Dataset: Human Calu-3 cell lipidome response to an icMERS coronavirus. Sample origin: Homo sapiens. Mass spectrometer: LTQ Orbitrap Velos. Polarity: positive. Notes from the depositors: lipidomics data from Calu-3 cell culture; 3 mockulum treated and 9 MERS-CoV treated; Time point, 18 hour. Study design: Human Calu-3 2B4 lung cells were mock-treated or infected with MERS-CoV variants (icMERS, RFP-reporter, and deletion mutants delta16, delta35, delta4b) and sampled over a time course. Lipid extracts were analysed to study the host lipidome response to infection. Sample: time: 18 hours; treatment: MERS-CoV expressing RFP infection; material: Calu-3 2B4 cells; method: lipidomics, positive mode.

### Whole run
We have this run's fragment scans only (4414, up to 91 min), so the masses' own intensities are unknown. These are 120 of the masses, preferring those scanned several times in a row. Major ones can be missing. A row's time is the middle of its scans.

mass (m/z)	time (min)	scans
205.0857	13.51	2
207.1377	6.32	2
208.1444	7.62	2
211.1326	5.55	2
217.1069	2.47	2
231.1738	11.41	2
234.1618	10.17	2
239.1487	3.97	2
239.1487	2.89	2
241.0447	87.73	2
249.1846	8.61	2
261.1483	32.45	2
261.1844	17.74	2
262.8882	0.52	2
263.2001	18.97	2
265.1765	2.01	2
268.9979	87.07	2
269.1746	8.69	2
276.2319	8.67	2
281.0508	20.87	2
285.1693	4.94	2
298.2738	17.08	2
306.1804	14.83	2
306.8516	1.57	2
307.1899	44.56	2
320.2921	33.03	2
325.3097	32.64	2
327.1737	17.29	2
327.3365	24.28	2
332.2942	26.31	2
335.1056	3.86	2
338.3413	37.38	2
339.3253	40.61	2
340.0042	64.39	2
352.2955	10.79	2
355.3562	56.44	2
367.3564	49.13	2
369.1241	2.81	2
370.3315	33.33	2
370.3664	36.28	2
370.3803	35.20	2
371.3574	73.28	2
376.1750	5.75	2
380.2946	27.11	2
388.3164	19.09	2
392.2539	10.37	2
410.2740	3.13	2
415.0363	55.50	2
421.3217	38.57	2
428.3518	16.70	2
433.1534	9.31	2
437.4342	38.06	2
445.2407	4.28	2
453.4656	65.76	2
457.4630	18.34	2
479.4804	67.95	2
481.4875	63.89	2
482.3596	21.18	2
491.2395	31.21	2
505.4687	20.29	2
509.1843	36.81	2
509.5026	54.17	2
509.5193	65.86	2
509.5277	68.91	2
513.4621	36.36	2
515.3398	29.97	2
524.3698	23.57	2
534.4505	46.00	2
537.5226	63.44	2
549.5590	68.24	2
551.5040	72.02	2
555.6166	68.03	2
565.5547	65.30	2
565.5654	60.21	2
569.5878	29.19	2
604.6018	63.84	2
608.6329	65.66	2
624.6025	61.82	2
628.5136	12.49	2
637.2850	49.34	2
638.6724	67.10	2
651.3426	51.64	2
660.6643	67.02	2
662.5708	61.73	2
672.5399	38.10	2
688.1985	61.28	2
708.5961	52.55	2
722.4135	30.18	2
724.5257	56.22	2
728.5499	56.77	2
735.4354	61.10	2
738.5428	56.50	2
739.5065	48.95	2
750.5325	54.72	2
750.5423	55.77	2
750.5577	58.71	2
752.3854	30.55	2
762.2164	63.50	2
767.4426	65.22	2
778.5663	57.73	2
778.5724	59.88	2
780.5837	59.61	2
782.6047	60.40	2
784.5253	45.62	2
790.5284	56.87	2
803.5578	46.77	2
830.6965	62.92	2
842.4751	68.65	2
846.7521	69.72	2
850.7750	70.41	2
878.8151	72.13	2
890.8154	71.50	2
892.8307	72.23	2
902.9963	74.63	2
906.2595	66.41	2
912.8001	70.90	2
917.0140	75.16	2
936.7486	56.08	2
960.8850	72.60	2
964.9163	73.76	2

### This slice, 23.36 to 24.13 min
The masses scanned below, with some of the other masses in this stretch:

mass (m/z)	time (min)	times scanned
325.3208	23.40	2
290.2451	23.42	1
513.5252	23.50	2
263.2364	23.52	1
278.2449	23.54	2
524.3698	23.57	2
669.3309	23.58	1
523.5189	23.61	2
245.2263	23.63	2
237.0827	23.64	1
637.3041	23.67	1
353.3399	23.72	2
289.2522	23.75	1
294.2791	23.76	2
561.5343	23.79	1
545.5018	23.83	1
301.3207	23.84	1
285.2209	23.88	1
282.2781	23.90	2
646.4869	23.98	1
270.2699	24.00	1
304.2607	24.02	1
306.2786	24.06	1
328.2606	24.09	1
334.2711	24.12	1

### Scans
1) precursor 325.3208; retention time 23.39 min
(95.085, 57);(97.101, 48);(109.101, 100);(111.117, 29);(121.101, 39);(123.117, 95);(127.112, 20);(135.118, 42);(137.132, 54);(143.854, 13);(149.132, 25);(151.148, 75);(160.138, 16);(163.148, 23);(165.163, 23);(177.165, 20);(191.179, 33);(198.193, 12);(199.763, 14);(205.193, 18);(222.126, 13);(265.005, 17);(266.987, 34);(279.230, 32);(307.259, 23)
Best ion formula, uncertain: C20H41N2O+. This scan alone may not settle the call. Confidence 0.78.
Peak formulas, by exact mass: m/z 95.085 C7H11+; m/z 97.101 C7H13+; m/z 109.101 C8H13+; m/z 111.117 C8H15+; m/z 121.101 C9H13+; m/z 123.117 C9H15+; m/z 127.112 C8H15O+; m/z 135.118 C10H15+; m/z 137.132 C10H17+; m/z 149.132 C11H17+; m/z 151.148 C11H19+; m/z 163.148 C12H19+; m/z 165.163 C12H21+

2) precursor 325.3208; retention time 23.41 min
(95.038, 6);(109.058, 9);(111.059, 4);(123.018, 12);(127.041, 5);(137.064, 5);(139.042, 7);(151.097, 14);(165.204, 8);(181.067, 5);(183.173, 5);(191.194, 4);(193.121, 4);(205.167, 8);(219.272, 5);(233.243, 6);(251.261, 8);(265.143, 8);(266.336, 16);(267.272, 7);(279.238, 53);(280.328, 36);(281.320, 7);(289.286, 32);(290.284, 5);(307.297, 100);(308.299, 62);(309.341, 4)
Best ion formula, uncertain: C20H41N2O+. This scan alone may not settle the call. Some main peaks are unassigned, so the spectrum may be mixed.

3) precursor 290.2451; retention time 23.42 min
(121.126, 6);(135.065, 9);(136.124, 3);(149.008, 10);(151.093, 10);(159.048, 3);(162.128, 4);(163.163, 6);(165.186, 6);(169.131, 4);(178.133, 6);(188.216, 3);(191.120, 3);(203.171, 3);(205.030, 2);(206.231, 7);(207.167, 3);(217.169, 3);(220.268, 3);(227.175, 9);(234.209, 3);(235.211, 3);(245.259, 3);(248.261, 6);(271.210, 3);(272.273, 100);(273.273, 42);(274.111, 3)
Composition C17H33NNaO+; not identified further. This ion alone may not settle the call. Some main peaks are unassigned, so the spectrum may be mixed.

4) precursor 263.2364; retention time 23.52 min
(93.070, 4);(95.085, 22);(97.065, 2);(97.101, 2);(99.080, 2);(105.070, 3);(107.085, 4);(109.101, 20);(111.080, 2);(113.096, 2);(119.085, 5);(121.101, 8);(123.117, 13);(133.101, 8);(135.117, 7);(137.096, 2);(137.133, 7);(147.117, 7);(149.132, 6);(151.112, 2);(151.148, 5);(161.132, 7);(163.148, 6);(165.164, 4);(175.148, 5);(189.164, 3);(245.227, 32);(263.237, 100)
Composition C18H31O+; not identified further. Confidence 1.00.
Peak formulas, by exact mass: m/z 93.070 C7H9+; m/z 95.085 C7H11+; m/z 97.065 C6H9O+; m/z 97.101 C7H13+; m/z 99.080 C6H11O+; m/z 105.070 C8H9+; m/z 107.085 C8H11+; m/z 109.101 C8H13+; m/z 111.080 C7H11O+; m/z 113.096 C7H13O+; m/z 119.085 C9H11+; m/z 121.101 C9H13+; m/z 123.117 C9H15+; m/z 133.101 C10H13+; m/z 135.117 C10H15+; m/z 137.096 C9H13O+; m/z 137.133 C10H17+; m/z 147.117 C11H15+; m/z 149.132 C11H17+; m/z 151.112 C10H15O+; m/z 151.148 C11H19+; m/z 161.132 C12H17+; m/z 163.148 C12H19+; m/z 165.164 C12H21+ loss of C6H10O; m/z 175.148 C13H19+ loss of C5H12O; m/z 189.164 C14H21+ loss of C4H10O; m/z 245.227 C18H29+ loss of H2O; m/z 263.237 precursor

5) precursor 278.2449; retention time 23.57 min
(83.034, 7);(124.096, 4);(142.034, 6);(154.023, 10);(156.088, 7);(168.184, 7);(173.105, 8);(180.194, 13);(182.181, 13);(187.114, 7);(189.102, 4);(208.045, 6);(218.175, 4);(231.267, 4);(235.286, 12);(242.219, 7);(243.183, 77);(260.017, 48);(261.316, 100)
Best ion formula, uncertain: C16H33NNaO+. This ion alone may not settle the call.

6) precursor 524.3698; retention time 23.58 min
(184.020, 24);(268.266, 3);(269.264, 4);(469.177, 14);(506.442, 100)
Best ion formula, uncertain: C26H55NO7P+. This scan alone may not settle the call. Some main peaks are unassigned, so the spectrum may be mixed.

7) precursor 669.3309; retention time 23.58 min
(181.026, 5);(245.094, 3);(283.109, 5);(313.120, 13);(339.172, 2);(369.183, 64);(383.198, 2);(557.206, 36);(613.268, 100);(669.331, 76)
Losses from the precursor: C4H8 to 613.268. Tentative formulas, best first: C41H46N2NaO5+ 0.16.

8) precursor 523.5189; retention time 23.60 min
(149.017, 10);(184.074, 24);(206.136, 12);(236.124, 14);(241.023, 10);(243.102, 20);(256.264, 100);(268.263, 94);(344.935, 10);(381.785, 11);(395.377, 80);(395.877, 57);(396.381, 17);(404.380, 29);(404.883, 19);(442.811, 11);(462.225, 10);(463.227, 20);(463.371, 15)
[M+H]+ of C33H66N2O2; a weak lead is N-[(hexadecanoylamino)methyl]hexadecanamide, CCCCCCCCCCCCCCCC(=O)NCNC(=O)CCCCCCCCCCCCCCC or something close to it. This scan alone may not settle the call. Confidence 0.54.
Peak formulas, by exact mass: m/z 256.264 C16H34NO+; m/z 268.263 C17H34NO+

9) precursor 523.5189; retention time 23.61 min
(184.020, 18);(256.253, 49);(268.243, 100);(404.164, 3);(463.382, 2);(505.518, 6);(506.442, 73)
Composition C33H67N2O2+; not identified further. This scan alone may not settle the call. Some main peaks are unassigned, so the spectrum may be mixed.

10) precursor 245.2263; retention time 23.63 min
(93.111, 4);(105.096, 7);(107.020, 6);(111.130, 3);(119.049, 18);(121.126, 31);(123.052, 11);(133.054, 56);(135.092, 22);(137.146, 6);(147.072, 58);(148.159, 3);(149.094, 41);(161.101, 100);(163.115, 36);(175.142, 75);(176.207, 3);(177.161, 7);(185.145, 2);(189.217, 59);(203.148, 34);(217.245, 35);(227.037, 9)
Composition C18H29+; not identified further. This scan alone may not settle the call. Some main peaks are unassigned, so the spectrum may be mixed.

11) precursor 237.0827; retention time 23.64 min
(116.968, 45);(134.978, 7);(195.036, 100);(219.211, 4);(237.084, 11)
Reads as inorganic or metal-containing ion. Confidence 0.93.

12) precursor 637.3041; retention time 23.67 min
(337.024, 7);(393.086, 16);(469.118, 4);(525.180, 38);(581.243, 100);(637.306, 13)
Losses from the precursor: C4H8 to 581.243. Tentative formulas, best first: C27H50NaO15+ 0.59. The first would be C27H50O15 as [M+Na]+. If C27H50NaO15+: fragments: 581.243 C23H42NaO15+, 525.180 C19H34NaO15+, 469.118 C15H26NaO15+, 393.086 C11H21O15+.

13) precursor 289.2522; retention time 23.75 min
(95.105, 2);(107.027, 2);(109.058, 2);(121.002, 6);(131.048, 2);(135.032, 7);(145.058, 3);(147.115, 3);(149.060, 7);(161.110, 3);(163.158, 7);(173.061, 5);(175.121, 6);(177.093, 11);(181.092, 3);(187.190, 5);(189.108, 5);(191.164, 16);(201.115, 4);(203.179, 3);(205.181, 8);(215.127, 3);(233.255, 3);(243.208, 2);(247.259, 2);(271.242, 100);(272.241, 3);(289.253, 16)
Ion C20H33O+, likely [M+H]+ of C20H32O; structure open. Confidence 0.73.
Peak formulas, by exact mass: m/z 271.242 C20H31+ loss of H2O; m/z 289.253 precursor

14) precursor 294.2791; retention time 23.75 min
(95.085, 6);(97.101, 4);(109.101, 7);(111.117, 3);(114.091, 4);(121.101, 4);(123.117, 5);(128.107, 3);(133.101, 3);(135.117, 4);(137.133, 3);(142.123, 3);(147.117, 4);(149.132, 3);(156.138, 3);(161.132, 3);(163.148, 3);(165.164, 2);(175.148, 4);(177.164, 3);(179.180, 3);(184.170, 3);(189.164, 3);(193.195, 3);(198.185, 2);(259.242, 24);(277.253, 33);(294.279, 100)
Likely the lipid FA 19:2 amide (C19H35NO, [M+H]+). Confidence 0.76.
Peak formulas, by exact mass: m/z 95.085 C7H11+; m/z 97.101 C7H13+; m/z 109.101 C8H13+; m/z 111.117 C8H15+; m/z 114.091 C6H12NO+; m/z 121.101 C9H13+; m/z 123.117 C9H15+; m/z 128.107 C7H14NO+; m/z 133.101 C10H13+; m/z 135.117 C10H15+; m/z 137.133 C10H17+; m/z 142.123 C8H16NO+; m/z 147.117 C11H15+; m/z 149.132 C11H17+; m/z 156.138 C9H18NO+; m/z 161.132 C12H17+; m/z 163.148 C12H19+; m/z 165.164 C12H21+; m/z 177.164 C13H21+; m/z 179.180 C13H23+; m/z 184.170 C11H22NO+; m/z 193.195 C14H25+; m/z 198.185 C12H24NO+ loss of C7H12; m/z 259.242 C19H31+ loss of H2O + NH3; m/z 277.253 C19H33O+ loss of NH3; m/z 294.279 precursor

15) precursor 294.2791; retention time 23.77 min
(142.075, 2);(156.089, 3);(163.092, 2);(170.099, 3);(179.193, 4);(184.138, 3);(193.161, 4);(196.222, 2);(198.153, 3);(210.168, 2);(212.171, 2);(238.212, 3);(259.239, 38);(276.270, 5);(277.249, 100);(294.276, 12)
Best ion formula, uncertain: C19H36NO+.

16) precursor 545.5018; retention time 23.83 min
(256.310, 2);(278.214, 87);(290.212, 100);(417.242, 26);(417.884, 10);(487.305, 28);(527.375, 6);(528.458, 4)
Best ion formula, uncertain: C33H66N2NaO2+. This ion alone may not settle the call. Some main peaks are unassigned, so the spectrum may be mixed.

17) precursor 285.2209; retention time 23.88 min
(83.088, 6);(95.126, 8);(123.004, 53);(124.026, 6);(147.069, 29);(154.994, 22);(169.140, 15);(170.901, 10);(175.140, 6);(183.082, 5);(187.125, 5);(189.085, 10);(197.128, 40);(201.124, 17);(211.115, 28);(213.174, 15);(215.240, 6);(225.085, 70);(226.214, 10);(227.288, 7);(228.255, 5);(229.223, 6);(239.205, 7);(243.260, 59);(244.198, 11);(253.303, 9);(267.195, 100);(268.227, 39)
Composition C20H29O+; not identified further. This scan alone may not settle the call.

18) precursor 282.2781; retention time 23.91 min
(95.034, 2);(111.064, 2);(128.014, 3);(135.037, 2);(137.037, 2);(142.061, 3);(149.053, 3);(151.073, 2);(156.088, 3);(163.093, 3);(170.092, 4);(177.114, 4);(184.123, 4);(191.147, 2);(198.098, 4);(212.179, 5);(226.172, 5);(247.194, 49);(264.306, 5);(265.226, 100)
Composition C18H36NO+; not identified further. This scan alone may not settle the call. Some main peaks are unassigned, so the spectrum may be mixed.

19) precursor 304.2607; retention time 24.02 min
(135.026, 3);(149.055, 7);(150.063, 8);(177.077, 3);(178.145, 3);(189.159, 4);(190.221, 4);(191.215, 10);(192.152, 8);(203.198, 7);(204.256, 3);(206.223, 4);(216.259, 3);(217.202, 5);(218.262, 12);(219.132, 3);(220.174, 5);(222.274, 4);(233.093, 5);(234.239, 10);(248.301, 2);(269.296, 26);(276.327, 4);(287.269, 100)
Best ion formula, uncertain: C18H35NNaO+. This ion alone may not settle the call.

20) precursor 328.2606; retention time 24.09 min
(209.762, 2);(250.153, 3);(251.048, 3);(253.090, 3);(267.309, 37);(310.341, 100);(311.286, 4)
Composition C20H35NNaO+; not identified further. This ion alone may not settle the call.

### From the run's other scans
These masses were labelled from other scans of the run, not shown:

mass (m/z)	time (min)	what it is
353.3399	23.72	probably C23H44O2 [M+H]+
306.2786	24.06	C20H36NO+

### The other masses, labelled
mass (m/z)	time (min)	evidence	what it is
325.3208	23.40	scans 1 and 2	tentatively C20H41N2O+
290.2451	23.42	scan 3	probably C17H33NNaO+ (the spectrum may be mixed)
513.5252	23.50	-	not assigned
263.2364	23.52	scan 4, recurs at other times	C18H31O+ (perhaps background, or a peak's tail)
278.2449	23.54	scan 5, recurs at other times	tentatively C16H33NNaO+ (perhaps background, or a peak's tail)
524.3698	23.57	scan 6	tentatively C26H55NO7P+ (the spectrum may be mixed)
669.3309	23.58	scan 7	not assigned
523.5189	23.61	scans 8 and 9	tentatively N-[(hexadecanoylamino)methyl]hexadecanamide or an isomer, C33H66N2O2 [M+H]+, usually a lab contaminant
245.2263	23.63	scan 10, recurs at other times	probably C18H29+ (the spectrum may be mixed) (perhaps background, or a peak's tail)
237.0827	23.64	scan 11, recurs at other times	probably an inorganic or metal-containing ion (perhaps background, or a peak's tail)
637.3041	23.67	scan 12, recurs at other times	not assigned (perhaps background, or a peak's tail)
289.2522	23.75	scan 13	probably C20H32O [M+H]+
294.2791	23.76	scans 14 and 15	likely FA 19:2 amide, C19H35NO [M+H]+
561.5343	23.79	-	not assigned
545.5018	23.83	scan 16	tentatively C33H66N2NaO2+ (the spectrum may be mixed)
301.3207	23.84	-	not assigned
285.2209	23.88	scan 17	probably C20H29O+
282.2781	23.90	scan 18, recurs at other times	probably C18H36NO+ (the spectrum may be mixed) (perhaps background, or a peak's tail)
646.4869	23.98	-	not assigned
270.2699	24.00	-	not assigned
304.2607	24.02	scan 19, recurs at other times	tentatively C18H35NNaO+ (perhaps background, or a peak's tail)
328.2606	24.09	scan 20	probably C20H35NNaO+
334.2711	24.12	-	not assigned